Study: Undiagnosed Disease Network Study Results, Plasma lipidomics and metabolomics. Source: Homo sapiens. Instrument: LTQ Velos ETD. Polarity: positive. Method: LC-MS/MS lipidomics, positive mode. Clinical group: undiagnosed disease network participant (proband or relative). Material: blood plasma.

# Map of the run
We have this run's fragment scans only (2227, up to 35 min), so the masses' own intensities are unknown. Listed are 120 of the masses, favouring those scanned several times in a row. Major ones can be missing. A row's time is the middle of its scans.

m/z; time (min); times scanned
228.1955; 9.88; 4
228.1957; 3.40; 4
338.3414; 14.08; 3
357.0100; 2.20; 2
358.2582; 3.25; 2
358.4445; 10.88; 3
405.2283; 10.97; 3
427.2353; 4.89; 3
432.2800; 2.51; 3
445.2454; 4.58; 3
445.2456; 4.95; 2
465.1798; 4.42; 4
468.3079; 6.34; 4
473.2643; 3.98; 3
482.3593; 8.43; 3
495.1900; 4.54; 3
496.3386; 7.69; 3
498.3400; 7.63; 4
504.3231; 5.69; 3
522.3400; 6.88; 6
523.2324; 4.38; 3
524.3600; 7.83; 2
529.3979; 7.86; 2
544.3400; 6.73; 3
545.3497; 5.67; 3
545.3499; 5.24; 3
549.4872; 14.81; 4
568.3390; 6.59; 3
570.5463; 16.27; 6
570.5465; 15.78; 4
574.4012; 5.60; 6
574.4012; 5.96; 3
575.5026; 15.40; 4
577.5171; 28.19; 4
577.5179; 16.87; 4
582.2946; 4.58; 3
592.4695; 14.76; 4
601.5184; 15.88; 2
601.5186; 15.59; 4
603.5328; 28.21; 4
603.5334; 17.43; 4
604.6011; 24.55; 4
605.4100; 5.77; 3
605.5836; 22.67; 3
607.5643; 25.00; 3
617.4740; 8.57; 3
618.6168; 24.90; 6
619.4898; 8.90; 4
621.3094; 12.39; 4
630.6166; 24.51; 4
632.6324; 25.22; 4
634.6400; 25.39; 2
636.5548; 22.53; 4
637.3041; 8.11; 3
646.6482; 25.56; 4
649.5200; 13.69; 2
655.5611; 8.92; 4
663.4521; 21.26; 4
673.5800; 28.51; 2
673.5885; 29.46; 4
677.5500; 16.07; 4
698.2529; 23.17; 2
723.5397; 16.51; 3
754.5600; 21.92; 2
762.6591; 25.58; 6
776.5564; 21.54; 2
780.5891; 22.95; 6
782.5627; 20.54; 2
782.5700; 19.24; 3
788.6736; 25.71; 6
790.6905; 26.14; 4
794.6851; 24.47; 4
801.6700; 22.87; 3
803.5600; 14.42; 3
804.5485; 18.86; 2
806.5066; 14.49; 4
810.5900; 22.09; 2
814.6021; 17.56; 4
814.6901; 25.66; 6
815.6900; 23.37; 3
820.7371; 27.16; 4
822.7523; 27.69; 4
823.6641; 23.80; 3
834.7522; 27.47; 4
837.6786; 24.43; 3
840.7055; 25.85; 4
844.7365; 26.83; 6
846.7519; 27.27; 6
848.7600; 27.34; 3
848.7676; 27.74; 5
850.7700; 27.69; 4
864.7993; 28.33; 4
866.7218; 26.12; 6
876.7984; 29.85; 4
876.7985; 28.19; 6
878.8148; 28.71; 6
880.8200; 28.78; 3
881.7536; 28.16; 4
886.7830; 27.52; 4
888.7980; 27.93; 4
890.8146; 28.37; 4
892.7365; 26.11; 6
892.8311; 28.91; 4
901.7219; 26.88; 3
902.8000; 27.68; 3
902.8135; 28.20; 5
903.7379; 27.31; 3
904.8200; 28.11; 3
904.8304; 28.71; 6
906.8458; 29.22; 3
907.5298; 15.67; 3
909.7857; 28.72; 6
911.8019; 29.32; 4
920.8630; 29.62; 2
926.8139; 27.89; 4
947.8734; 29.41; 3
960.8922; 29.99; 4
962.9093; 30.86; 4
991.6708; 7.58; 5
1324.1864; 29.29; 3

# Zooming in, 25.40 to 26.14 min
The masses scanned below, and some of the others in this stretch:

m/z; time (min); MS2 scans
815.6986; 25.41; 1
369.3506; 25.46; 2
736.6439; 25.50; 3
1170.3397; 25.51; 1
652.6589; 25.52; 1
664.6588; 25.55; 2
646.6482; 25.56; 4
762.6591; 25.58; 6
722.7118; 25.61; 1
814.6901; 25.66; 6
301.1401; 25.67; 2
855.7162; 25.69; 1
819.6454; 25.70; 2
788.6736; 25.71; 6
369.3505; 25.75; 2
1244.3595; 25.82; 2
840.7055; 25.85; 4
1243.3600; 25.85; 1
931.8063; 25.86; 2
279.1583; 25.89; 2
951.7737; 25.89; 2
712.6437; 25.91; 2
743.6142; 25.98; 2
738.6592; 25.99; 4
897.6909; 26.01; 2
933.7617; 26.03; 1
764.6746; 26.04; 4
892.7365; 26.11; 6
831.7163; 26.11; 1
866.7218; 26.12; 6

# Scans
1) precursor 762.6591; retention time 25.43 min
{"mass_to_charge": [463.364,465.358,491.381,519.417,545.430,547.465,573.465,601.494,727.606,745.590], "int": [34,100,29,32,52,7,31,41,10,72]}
Ion formula probably C47H88NO6+. Much of the strong signal is not assigned to this ion.

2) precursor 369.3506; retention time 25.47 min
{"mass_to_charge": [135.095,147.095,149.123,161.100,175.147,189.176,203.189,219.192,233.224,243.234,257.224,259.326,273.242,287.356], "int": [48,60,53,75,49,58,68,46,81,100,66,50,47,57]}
Ion formula probably C27H45+. This scan alone may not settle the call. Much of the strong signal is not assigned to this ion.

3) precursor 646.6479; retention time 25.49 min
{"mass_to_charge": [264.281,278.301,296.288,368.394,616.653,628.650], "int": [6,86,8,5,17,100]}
The ion is C43H84NO2+. This scan alone may not settle the call. Much of the strong signal is not assigned to this ion.

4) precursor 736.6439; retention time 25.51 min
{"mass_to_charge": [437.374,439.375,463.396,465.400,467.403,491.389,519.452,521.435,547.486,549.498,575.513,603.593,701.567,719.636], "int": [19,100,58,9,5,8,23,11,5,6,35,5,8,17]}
Ion formula probably C45H86NO6+.

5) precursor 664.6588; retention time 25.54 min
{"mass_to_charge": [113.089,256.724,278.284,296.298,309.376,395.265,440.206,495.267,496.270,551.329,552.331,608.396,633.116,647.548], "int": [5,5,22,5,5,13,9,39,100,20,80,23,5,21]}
Ion formula probably C43H86NO3+. Much of the strong signal is not assigned to this ion.

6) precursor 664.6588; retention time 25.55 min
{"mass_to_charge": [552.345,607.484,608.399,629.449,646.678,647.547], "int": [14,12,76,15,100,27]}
The ion is C43H86NO3+. This scan alone may not settle the call. Much of the strong signal is not assigned to this ion.

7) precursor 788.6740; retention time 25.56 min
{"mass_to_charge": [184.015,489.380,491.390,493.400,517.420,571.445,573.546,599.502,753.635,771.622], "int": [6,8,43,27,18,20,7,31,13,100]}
Ion formula probably C49H90NO6+. This scan alone may not settle the call. Much of the strong signal is not assigned to this ion.

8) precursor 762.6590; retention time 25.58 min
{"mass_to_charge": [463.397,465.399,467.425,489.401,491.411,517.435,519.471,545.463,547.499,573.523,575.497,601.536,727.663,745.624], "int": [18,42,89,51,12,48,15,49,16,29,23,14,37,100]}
Ion formula probably C47H88NO6+.

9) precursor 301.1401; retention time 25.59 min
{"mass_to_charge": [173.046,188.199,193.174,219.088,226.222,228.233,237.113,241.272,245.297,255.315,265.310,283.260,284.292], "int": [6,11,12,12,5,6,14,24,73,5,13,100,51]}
Ion formula probably C16H22NaO4+. This scan alone may not settle the call. Much of the strong signal is not assigned to this ion.

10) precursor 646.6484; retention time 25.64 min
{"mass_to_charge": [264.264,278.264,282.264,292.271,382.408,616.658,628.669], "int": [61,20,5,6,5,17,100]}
Ion formula probably C43H84NO2+. This scan alone may not settle the call. Much of the strong signal is not assigned to this ion.

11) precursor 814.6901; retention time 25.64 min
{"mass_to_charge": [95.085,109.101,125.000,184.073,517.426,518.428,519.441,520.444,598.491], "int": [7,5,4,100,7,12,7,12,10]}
Small ions: 109.101 C8H13+, 95.085 C7H11+. No formula scored well. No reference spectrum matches.

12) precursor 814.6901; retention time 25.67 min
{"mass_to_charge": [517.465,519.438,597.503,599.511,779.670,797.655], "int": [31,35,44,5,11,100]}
The ion is C51H92NO6+. This scan alone may not settle the call.

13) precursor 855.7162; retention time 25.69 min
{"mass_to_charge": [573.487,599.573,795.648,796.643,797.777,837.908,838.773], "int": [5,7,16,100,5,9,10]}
Ion formula probably C53H95N2O6+. This ion alone may not settle the call. (p = 0.81).
Assigned peaks: 796.643 = C50H86NO6+ (C3H9N lost); 795.648 = C51H87O6+ (C2H8N2 lost); 573.487 = C37H65O4+

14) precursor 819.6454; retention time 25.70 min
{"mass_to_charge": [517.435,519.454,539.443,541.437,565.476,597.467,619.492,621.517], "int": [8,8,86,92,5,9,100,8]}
C51H88NaO6+; most likely C51H88O6 as [M+Na]+. No structure assigned. (p = 0.87). Likely class: Glycerolipids. This scan alone may not settle the call.
Assigned peaks: 541.437 = C37H58NaO+; 517.435 = C35H58NaO+

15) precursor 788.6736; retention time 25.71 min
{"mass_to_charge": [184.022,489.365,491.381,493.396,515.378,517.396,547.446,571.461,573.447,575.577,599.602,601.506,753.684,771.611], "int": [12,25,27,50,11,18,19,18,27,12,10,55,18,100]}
The ion is C49H90NO6+. This scan alone may not settle the call. Much of the strong signal is not assigned to this ion.

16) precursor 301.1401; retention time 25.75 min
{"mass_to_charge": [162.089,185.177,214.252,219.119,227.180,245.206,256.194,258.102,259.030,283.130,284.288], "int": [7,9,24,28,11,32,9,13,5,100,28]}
Ion formula probably C16H22NaO4+. This scan alone may not settle the call. Much of the strong signal is not assigned to this ion.

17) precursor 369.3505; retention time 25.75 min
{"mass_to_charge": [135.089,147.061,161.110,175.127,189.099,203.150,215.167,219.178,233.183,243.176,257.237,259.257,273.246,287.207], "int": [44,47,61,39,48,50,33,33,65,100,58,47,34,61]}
The ion is C27H45+. This scan alone may not settle the call. Much of the strong signal is not assigned to this ion.

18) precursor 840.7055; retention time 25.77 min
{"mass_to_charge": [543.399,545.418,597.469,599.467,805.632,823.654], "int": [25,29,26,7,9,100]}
Ion formula probably C53H94NO6+. Much of the strong signal is not assigned to this ion.

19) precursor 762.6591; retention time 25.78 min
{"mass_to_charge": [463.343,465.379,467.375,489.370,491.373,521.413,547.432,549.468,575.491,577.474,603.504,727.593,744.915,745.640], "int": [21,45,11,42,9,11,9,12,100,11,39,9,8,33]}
Ion formula probably C47H88NO6+. (p = 0.59).
Assigned peaks: 575.491 = C36H65NO4+•; 465.379 = C28H51NO4+•; 463.343 = C28H47O5+

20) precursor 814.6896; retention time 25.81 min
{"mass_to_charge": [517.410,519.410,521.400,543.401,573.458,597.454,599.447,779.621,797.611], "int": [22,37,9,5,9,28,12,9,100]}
Appears at about the same time as scan 14, and the two masses fit one molecule, C51H88O6, as [M+Na]+ there and [M+NH4]+ here. The ion is then C51H92NO6+.

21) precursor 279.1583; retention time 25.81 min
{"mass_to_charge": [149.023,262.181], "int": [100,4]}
C16H23O4+; most likely C16H22O4 as [M+H]+. No structure assigned. (p = 0.86). Likely class: Benzene and substituted derivatives.
Structure candidates for C16H22O4 [M+H]+, most likely first: 0.29 Diisobutyl phthalate, CC(C)COC(=O)c1ccccc1C(=O)OCC(C)C; 0.07 Dibutyl phthalate, CCCCOC(=O)c1ccccc1C(=O)OCCCC; 0.06 Octyl hydrogen phthalate, CCCCCCCCOC(=O)c1ccccc1C(=O)O; 0.05 MEHP, CCCCC(CC)COC(=O)c1ccccc1C(=O)O; 0.53 other
Assigned peaks: 149.023 = C8H5O3+

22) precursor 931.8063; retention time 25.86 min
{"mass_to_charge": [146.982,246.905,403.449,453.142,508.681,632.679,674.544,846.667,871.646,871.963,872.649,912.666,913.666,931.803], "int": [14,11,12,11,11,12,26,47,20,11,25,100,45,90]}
Ion formula probably C57H107N2O7+. This ion alone may not settle the call.

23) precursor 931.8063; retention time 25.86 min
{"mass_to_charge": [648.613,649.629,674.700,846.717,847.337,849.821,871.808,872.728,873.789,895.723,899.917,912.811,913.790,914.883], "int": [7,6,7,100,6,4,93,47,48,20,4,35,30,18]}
Ion formula probably C57H107N2O7+. This ion alone may not settle the call.

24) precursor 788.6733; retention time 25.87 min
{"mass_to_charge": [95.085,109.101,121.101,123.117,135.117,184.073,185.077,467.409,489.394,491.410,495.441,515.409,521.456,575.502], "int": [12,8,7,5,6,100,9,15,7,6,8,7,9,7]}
Small ions: 135.117 C10H15+, 123.117 C9H15+, 121.101 C9H13+, 109.101 C8H13+, 95.085 C7H11+. No formula scored well. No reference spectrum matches.

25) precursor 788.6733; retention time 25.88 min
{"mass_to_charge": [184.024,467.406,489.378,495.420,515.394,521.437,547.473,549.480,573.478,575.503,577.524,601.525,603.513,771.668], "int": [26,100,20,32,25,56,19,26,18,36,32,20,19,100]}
Ion formula probably C49H90NO6+.

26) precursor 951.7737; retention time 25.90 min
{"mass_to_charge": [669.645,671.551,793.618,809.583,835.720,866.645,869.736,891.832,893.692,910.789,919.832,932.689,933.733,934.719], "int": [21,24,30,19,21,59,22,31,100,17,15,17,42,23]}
Ion formula probably C59H103N2O7+. This ion alone may not settle the call.

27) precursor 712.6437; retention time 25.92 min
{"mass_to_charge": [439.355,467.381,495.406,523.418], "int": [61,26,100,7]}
Ion formula probably C43H86NO6+. This scan alone may not settle the call. Much of the strong signal is not assigned to this ion.

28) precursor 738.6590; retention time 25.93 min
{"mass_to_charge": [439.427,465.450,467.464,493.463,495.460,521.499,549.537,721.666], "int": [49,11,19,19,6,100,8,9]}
Ion formula probably C45H88NO6+. This scan alone may not settle the call.

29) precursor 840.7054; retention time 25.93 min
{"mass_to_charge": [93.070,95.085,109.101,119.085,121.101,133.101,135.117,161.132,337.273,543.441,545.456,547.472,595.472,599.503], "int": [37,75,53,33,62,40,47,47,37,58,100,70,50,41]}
[M+NH4]+ of TG 50:6, C53H90O6 (rule-based lipid annotation).
Assigned peaks: 599.503 = C39H67O4+; 595.472 = C39H63O4+; 547.472 = C35H63O4+; 545.456 = C35H61O4+; 543.441 = C35H59O4+; 337.273 = C21H37O3+; 161.132 = C12H17+; 135.117 = C10H15+; 133.101 = C10H13+; 121.101 = C9H13+; 119.085 = C9H11+; 109.101 = C8H13+; 95.085 = C7H11+; 93.070 = C7H9+

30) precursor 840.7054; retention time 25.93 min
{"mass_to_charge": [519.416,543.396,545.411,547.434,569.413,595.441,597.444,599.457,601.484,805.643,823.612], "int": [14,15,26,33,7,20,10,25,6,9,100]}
Ion formula probably C53H94NO6+. This scan alone may not settle the call. Much of the strong signal is not assigned to this ion.

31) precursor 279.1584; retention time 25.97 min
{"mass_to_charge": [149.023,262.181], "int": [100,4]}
Tentatively Dibutyl phthalate, CCCCOC(=O)c1ccccc1C(=O)OCCCC or a related isomer (C16H22O4, [M+H]+). (p = 0.52). Likely class: Benzene and substituted derivatives.
Assigned peaks: 149.023 = C8H5O3+

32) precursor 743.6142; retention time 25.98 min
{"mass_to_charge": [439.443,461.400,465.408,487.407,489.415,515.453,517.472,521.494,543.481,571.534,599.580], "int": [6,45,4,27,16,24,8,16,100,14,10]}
Ion formula probably C45H84NaO6+. This scan alone may not settle the call.

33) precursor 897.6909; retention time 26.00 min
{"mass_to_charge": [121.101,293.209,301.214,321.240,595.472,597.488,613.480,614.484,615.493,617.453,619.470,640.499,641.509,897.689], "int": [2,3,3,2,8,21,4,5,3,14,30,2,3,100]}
C57H94NaO6+; most likely C57H94O6 as [M+Na]+. No structure assigned. (p = 0.93). Likely class: Glycerolipids.
Assigned peaks: 897.689 = precursor; 641.509 = C39H70NaO5+; 615.493 = C37H68NaO5+; 597.488 = C39H65O4+; 321.240 = C18H34NaO3+; 301.214 = C18H30NaO2+; 293.209 = C16H30NaO3+; 121.101 = C9H13+

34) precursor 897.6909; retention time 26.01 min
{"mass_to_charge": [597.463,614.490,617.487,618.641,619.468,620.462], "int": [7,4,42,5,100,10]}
Ion formula probably C57H94NaO6+.
Assigned peaks: 619.468 = C39H64NaO4+; 617.487 = C40H66NaO3+; 597.463 = C40H62NaO2+

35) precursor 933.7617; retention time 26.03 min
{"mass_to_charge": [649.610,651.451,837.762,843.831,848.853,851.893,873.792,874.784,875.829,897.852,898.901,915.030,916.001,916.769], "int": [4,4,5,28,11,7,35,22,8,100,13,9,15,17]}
Ion formula probably C59H101N2O6+. This ion alone may not settle the call.

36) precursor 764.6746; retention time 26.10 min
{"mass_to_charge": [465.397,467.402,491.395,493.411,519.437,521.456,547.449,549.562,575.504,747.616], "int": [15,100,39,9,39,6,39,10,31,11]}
The ion is C47H90NO6+. Much of the strong signal is not assigned to this ion.

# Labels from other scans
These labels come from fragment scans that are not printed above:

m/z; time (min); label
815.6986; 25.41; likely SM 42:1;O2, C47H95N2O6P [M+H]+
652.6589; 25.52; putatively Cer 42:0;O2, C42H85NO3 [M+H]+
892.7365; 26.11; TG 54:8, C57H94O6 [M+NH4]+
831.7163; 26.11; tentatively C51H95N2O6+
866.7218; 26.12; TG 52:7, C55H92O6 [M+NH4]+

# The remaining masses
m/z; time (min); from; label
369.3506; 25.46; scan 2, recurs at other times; tentatively C27H45+ (the spectrum may be mixed) (perhaps background, or a peak's tail)
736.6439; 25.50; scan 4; tentatively C45H86NO6+
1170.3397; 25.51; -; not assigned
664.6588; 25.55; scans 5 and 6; tentatively C43H86NO3+ (the spectrum may be mixed)
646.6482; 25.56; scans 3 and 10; probably C43H84NO2+ (the spectrum may be mixed)
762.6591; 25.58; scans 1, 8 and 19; tentatively C47H88NO6+ (the spectrum may be mixed)
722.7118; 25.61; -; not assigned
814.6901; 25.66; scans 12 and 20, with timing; probably [M+NH4]+ of the molecule that gives 819.6454 (C51H88O6)
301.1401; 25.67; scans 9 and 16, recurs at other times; tentatively C16H22NaO4+ (the spectrum may be mixed) (perhaps background, or a peak's tail)
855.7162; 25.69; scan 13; tentatively C53H95N2O6+
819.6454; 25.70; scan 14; probably C51H88O6 [M+Na]+
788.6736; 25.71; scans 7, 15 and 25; tentatively C49H90NO6+ (the spectrum may be mixed)
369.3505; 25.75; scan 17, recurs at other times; probably C27H45+ (the spectrum may be mixed) (perhaps background, or a peak's tail)
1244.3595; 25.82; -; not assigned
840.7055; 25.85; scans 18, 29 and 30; TG 50:6, C53H90O6 [M+NH4]+
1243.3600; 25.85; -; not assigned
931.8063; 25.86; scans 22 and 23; tentatively C57H107N2O7+
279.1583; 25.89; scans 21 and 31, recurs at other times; tentatively Dibutyl phthalate or an isomer, C16H22O4 [M+H]+, usually a lab contaminant (perhaps background, or a peak's tail)
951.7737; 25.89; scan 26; tentatively C59H103N2O7+
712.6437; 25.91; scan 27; tentatively C43H86NO6+ (the spectrum may be mixed)
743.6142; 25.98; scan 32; tentatively C45H84NaO6+
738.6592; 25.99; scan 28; tentatively C45H88NO6+
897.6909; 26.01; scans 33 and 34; probably C57H94O6 [M+Na]+
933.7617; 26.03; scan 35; tentatively C59H101N2O6+
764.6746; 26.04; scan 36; probably C47H90NO6+ (the spectrum may be mixed)

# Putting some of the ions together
- At 25.70 min, 2 masses probably come from one molecule, C51H88O6: 819.6454 [M+Na]+ and 814.6901 [M+NH4]+.